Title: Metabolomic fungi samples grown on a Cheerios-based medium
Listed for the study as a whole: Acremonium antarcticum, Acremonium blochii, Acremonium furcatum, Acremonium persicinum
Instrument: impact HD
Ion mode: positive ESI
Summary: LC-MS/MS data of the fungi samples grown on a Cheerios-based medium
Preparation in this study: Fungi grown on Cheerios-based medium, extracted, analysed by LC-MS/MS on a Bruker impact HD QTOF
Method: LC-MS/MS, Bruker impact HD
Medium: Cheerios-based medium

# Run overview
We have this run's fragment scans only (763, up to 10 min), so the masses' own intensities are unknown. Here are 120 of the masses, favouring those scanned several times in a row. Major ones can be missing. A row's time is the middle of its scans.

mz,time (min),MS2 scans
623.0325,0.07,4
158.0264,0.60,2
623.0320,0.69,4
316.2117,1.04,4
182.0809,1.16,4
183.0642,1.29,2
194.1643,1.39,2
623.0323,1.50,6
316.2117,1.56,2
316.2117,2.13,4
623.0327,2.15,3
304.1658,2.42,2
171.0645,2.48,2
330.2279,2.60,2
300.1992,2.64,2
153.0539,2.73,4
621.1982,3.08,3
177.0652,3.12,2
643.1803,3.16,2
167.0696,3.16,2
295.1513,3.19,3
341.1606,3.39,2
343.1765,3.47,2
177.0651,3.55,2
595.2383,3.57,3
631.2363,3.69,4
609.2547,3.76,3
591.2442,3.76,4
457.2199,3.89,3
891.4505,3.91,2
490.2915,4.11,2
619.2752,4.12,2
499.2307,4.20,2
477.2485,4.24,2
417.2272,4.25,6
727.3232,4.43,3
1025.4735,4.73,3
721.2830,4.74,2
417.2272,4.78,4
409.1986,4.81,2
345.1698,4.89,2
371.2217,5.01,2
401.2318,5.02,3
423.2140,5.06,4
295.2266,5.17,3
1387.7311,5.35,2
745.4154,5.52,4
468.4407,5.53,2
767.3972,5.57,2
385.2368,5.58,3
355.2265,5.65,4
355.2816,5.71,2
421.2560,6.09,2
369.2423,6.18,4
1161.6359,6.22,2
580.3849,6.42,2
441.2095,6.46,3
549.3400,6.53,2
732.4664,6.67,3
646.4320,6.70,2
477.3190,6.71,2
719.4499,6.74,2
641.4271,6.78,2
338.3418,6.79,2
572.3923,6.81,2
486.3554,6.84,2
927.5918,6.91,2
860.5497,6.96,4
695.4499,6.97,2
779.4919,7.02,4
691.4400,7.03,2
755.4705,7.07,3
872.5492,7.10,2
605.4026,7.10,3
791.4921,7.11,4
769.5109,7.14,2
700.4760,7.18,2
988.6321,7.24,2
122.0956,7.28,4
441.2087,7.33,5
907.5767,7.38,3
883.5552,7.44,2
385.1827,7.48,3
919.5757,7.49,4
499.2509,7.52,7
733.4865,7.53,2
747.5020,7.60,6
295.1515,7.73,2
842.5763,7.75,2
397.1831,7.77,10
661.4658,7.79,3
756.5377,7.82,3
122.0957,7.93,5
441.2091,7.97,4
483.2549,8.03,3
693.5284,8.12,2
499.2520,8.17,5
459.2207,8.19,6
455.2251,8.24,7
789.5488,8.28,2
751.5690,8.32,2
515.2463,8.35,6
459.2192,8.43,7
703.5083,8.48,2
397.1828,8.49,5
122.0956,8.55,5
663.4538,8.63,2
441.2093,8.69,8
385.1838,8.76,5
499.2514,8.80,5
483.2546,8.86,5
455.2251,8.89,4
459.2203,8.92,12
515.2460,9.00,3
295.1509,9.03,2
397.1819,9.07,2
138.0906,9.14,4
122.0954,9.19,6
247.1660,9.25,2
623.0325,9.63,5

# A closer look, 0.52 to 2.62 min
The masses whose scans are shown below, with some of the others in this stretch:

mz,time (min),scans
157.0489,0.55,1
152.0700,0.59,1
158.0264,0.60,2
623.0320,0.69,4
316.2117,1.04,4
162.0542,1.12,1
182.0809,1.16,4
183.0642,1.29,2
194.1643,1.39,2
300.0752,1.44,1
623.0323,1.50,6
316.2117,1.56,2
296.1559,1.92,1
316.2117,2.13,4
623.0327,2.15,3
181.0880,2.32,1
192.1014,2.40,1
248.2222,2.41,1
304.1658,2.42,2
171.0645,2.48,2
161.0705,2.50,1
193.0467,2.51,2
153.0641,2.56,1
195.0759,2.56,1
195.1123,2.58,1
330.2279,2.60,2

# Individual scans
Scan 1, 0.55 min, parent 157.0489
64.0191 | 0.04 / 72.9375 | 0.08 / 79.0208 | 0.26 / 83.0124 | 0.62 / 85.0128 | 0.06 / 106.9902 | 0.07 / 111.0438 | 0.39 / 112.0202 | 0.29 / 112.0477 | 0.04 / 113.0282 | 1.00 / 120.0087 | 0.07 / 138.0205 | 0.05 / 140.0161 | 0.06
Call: Tentative composition C7H9O4+. A better scan would help confirm this. Much of the strong signal is not assigned to this ion.

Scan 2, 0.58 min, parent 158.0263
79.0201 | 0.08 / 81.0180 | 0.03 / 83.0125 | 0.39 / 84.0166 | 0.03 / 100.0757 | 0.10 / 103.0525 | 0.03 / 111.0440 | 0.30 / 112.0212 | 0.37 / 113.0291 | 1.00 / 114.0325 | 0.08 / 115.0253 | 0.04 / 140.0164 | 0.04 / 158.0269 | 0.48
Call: Likely Cc1ncsc1CC(=O)O (C6H7NO2S, [M+H]+).
Ranked candidates for C6H7NO2S [M+H]+: Cc1ncsc1CC(=O)O: 0.71; not listed: 0.29
Peak assignments: m/z 83.0125 C4H3O2+ loss of C2H5NS; m/z 111.0440 C6H7O2+ loss of HNS; m/z 112.0212 C5H6NS+ loss of CH2O2; m/z 158.0269 C6H8NO2S+ (precursor)

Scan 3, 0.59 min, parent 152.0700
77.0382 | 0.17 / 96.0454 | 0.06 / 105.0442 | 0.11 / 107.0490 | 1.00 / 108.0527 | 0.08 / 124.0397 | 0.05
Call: Composition C8H10NO2+; not identified further.
Peak assignments: m/z 77.0382 C6H5+ loss of C2H5NO2; m/z 107.0490 C7H7O+ loss of CH3NO; m/z 124.0397 C6H6NO2+ loss of C2H4

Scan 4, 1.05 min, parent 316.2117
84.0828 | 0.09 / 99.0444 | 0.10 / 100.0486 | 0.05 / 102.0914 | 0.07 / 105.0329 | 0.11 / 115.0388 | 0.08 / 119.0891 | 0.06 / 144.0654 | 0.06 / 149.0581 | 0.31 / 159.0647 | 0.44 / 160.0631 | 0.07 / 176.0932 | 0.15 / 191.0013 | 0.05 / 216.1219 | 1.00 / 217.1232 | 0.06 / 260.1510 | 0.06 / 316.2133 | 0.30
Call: [M+H]+ of C16H29NO5; a weak lead is COC(=O)CCC(=O)OCCN1C(C)(C)CC(O)CC1(C)C or something close to it.
Ranked candidates for C16H29NO5 [M+H]+: COC(=O)CCC(=O)OCCN1C(C)(C)CC(O)CC1(C)C: 0.41; C=C(CC(=O)OC)OOCCN1C(C)(C)CC(O)CC1(C)C: 0.07; COC(=O)CCC(=O)OCCN1C(C)(C)CCC(O)C1(C)C: 0.05; not listed: 0.47
Peak assignments: m/z 99.0444 C5H7O2+; m/z 102.0914 C5H12NO+; m/z 105.0329 C7H5O+; m/z 115.0388 C5H7O3+; m/z 144.0654 C6H10NO3+; m/z 159.0647 C7H11O4+; m/z 216.1219 C10H18NO4+; m/z 316.2133 C16H30NO5+ (precursor)

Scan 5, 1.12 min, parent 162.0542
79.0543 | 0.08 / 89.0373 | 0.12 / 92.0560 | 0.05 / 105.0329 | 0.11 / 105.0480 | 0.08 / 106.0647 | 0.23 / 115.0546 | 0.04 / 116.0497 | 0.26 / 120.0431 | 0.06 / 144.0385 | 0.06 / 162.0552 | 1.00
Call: Ion C9H8NO2+, likely [M+H]+ of C9H7NO2; structure open.
Peak assignments: m/z 79.0543 C6H7+ loss of C3HNO2; m/z 89.0373 C7H5+ loss of C2H3NO2; m/z 105.0329 C7H5O+ loss of C2H3NO; m/z 106.0647 C7H8N+ loss of C2O2; m/z 116.0497 C8H6N+ loss of CH2O2; m/z 120.0431 C7H6NO+ loss of C2H2O; m/z 162.0552 C9H8NO2+ (precursor)

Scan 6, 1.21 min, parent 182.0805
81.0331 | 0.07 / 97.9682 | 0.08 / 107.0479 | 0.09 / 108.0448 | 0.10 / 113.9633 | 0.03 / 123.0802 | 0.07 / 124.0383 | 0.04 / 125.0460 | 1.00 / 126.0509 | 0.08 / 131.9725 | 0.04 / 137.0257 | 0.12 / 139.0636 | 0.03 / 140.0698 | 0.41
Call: Ion C9H12NO3+, likely [M+H]+ of C9H11NO3; structure open.
Peak assignments: m/z 81.0331 C5H5O+; m/z 107.0479 C7H7O+ loss of C2H5NO2; m/z 108.0448 C6H6NO+ loss of C3H6O2; m/z 124.0383 C6H6NO2+ loss of C3H6O; m/z 125.0460 C6H7NO2+•; m/z 140.0698 C7H10NO2+ loss of C2H2O

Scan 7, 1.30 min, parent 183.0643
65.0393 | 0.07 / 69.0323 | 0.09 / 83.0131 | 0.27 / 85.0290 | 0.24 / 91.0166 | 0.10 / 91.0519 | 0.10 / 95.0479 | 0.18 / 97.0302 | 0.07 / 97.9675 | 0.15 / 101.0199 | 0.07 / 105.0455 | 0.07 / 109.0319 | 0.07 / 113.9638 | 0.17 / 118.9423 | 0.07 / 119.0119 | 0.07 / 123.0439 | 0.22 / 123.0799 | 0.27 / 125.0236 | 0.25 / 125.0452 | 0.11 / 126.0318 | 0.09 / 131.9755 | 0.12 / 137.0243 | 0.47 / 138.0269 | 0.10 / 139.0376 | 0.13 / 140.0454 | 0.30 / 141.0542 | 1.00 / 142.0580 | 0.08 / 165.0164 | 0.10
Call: Tentative composition C9H11O4+.
Peak assignments: m/z 65.0393 C5H5+; m/z 69.0323 C4H5O+; m/z 83.0131 C4H3O2+; m/z 85.0290 C4H5O2+ loss of C5H6O2; m/z 95.0479 C6H7O+ loss of C3H4O3; m/z 125.0236 C6H5O3+ loss of C3H6O; m/z 139.0376 C7H7O3+ loss of C2H4O; m/z 140.0454 C7H8O3+•; m/z 141.0542 C7H9O3+ loss of C2H2O

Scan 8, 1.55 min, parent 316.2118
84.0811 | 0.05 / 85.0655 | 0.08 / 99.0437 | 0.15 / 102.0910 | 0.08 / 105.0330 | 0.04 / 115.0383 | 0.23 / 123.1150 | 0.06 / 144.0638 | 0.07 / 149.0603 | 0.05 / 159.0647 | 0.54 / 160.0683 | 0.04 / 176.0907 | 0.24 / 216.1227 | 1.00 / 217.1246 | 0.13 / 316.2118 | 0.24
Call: Tentatively COC(=O)CCC(=O)OCCN1C(C)(C)CC(O)CC1(C)C (C16H29NO5, [M+H]+).
Ranked candidates for C16H29NO5 [M+H]+: COC(=O)CCC(=O)OCCN1C(C)(C)CC(O)CC1(C)C: 0.53; C=C(CC(=O)OC)OOCCN1C(C)(C)CC(O)CC1(C)C: 0.06; COC(=O)CCC(=O)OCCN1C(C)(C)CCC(O)C1(C)C: 0.03; not listed: 0.38
Peak assignments: m/z 84.0811 C5H10N+; m/z 85.0655 C5H9O+; m/z 99.0437 C5H7O2+; m/z 102.0910 C5H12NO+; m/z 115.0383 C5H7O3+; m/z 159.0647 C7H11O4+; m/z 176.0907 C7H14NO4+; m/z 216.1227 C10H18NO4+; m/z 316.2118 C16H30NO5+ (precursor)

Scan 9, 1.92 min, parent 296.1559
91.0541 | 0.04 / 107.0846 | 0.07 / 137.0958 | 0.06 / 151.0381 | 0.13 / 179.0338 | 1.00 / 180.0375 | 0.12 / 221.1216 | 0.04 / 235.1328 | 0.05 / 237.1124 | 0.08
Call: By mass alone: 137.0958 C9H13O+.

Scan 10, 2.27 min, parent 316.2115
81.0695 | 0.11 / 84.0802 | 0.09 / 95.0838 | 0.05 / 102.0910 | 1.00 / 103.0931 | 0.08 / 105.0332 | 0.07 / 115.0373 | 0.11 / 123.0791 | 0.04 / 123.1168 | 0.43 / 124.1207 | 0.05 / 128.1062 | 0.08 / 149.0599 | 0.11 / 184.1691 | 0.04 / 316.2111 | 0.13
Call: Ion C16H30NO5+, likely [M+H]+ of C16H29NO5; structure open.
Ranked candidates for C16H29NO5 [M+H]+: COC(=O)CCC(=O)OCCN1C(C)(C)CC(O)CC1(C)C: 0.11; CC1(C)CC(OC(=O)CCCC(=O)O)CC(C)(C)N1CCO (in silico): 0.03; COC(=O)CCC(=O)OC1CC(C)(C)N(CCO)C(C)(C)C1 (in silico): 0.03; not listed: 0.83
Peak assignments: m/z 81.0695 C6H9+; m/z 84.0802 C5H10N+; m/z 102.0910 C5H12NO+; m/z 105.0332 C7H5O+; m/z 123.1168 C9H15+; m/z 128.1062 C7H14NO+; m/z 149.0599 C9H9O2+; m/z 316.2111 C16H30NO5+ (precursor)

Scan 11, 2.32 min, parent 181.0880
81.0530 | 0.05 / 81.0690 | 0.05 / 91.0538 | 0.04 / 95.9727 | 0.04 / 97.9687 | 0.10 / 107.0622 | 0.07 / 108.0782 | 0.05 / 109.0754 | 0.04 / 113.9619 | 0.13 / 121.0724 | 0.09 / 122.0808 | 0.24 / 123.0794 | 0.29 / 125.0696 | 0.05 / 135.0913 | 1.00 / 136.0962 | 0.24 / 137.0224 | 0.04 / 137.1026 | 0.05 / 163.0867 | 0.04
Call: Unknown.

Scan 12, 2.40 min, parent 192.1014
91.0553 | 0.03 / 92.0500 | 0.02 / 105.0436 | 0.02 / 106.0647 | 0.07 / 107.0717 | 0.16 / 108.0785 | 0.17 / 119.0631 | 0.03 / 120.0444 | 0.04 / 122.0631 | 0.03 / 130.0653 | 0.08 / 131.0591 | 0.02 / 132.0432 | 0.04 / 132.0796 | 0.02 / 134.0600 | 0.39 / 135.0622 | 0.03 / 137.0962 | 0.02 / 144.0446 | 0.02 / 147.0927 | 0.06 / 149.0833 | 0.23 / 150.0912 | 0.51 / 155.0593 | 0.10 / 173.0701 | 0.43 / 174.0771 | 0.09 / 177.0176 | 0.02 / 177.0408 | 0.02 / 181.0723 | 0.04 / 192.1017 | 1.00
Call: Composition C11H14NO2+; not identified further.
Peak assignments: m/z 106.0647 C7H8N+ loss of C4H6O2; m/z 107.0717 C7H9N+•; m/z 120.0444 C7H6NO+ loss of C4H8O; m/z 130.0653 C9H8N+ loss of C2H6O2; m/z 132.0432 C8H6NO+ loss of C3H8O; m/z 134.0600 C8H8NO+ loss of C3H6O; m/z 137.0962 C9H13O+ loss of C2HNO; m/z 144.0446 C9H6NO+; m/z 149.0833 C9H11NO+•; m/z 150.0912 C9H12NO+ loss of C2H2O; m/z 192.1017 C11H14NO2+ (precursor)

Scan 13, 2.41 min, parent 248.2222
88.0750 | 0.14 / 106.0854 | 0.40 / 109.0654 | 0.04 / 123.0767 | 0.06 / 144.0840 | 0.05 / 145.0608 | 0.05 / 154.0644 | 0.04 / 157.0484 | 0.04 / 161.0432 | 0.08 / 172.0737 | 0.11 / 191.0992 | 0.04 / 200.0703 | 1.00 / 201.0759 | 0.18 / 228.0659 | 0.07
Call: By mass alone: 106.0854 C4H12NO2+, 88.0750 C4H10NO+.

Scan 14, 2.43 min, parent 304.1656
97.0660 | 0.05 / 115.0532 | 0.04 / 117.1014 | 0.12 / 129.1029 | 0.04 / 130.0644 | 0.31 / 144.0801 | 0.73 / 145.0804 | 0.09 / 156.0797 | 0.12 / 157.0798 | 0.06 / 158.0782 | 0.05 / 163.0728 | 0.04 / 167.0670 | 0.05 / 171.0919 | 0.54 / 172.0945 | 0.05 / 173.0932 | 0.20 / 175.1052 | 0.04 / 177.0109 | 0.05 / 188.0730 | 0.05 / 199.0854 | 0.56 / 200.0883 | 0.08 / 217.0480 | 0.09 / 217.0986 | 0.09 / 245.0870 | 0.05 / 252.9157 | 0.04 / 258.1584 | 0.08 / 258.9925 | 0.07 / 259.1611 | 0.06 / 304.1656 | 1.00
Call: Tentative composition C16H22N3O3+. The call may need more than this one scan.
Ranked candidates for C16H21N3O3 [M+H]+: Val-trp, CC(C)C(N)C(=O)NC(Cc1c[nH]c2ccccc12)C(=O)O: 0.54; not listed: 0.46
Peak assignments: m/z 115.0532 C9H7+; m/z 117.1014 C5H13N2O+; m/z 130.0644 C9H8N+; m/z 144.0801 C10H10N+; m/z 156.0797 C11H10N+; m/z 171.0919 C11H11N2+; m/z 173.0932 C10H11N3+•; m/z 199.0854 C12H11N2O+; m/z 258.1584 C15H20N3O+ loss of CH2O2; m/z 304.1656 C16H22N3O3+ (precursor)

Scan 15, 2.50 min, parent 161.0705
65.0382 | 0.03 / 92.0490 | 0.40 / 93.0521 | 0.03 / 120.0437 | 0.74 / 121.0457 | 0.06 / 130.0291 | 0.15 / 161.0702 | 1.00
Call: Composition C9H9N2O+; not identified further.
Peak assignments: m/z 92.0490 C6H6N+ loss of C3H3NO; m/z 120.0437 C7H6NO+ loss of C2H3N; m/z 161.0702 C9H9N2O+ (precursor)

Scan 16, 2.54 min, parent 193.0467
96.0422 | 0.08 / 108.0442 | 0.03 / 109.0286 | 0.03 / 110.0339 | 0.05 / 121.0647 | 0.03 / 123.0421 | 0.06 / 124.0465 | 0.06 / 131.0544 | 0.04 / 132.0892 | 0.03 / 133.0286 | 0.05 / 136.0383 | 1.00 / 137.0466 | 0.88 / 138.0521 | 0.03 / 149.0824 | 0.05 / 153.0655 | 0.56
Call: Tentative composition C8H10NaO4+. Another ion of the same compound would help confirm this. Much of the strong signal is not assigned to this ion.

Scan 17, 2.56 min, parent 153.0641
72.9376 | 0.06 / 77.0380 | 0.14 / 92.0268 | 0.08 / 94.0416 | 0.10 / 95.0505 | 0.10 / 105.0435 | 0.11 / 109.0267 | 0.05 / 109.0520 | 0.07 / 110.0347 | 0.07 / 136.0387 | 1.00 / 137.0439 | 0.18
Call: By mass alone: 110.0347 C4H4N3O+, 77.0380 C6H5+.

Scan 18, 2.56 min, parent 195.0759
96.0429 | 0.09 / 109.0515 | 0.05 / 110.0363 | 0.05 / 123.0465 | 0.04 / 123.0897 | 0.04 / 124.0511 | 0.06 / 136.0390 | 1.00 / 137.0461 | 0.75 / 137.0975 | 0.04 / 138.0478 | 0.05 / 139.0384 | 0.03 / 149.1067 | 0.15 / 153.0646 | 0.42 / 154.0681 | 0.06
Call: Ion C9H11N2O3+, likely [M+H]+ of C9H10N2O3; structure open.
Peak assignments: m/z 136.0390 C7H6NO2+ loss of C2H5NO; m/z 137.0461 C7H7NO2+•; m/z 153.0646 C7H9N2O2+ loss of C2H2O

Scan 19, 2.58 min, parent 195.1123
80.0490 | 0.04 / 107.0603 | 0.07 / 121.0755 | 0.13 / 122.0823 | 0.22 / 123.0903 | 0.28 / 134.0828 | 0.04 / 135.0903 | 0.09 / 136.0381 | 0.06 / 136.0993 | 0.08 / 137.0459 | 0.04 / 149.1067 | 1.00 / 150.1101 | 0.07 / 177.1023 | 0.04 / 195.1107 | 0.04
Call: Ion C10H15N2O2+, likely [M+H]+ of C10H14N2O2; structure open.
Ranked candidates for C10H14N2O2 [M+H]+: 4-(5,6-dimethylpyrazin-2-yl)butanoic acid, Cc1ncc(CCCC(=O)O)nc1C: 0.10; Cc1cnc(C)c(CCCC(=O)O)n1 (in silico): 0.07; Cc1cnc(CCCC(=O)O)c(C)n1 (in silico): 0.04; not listed: 0.79
Peak assignments: m/z 107.0603 C6H7N2+ loss of C4H8O2; m/z 121.0755 C7H9N2+ loss of C3H6O2; m/z 135.0903 C8H11N2+ loss of C2H4O2; m/z 136.0381 C7H6NO2+ loss of C3H9N; m/z 149.1067 C9H13N2+ loss of CH2O2; m/z 177.1023 C10H13N2O+ loss of H2O; m/z 195.1107 C10H15N2O2+ (precursor)

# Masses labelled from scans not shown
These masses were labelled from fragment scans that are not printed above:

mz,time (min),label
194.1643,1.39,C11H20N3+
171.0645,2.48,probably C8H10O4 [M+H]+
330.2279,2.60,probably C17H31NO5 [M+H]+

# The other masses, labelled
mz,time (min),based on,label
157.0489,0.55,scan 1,tentatively C7H9O4+ (the spectrum may be mixed)
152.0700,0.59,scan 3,C8H10NO2+
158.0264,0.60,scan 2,"likely Cc1ncsc1CC(=O)O, C6H7NO2S [M+H]+"
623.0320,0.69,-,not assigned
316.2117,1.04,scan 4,"tentatively COC(=O)CCC(=O)OCCN1C(C)(C)CC(O)CC1(C)C or an isomer, C16H29NO5 [M+H]+, usually a lab contaminant"
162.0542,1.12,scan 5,probably C9H7NO2 [M+H]+
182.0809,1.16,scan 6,probably C9H11NO3 [M+H]+
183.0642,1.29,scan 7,tentatively C9H11O4+
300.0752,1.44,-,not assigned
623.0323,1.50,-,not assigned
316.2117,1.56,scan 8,"tentatively COC(=O)CCC(=O)OCCN1C(C)(C)CC(O)CC1(C)C, C16H29NO5 [M+H]+, usually a lab contaminant"
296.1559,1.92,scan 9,not assigned
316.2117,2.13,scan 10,probably C16H29NO5 [M+H]+
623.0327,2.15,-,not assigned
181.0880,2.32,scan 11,not assigned
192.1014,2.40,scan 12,C11H14NO2+
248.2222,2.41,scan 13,not assigned
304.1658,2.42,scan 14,tentatively C16H22N3O3+
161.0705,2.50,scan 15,C9H9N2O+
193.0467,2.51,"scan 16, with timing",probably [M+Na]+ of the molecule that gives 171.0645 (C8H10O4)
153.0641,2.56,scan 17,not assigned
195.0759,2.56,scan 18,probably C9H10N2O3 [M+H]+
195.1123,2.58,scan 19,probably C10H14N2O2 [M+H]+

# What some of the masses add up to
- At 2.48 min, 2 masses probably come from one molecule, C8H10O4: 171.0645 [M+H]+ and 193.0467 [M+Na]+.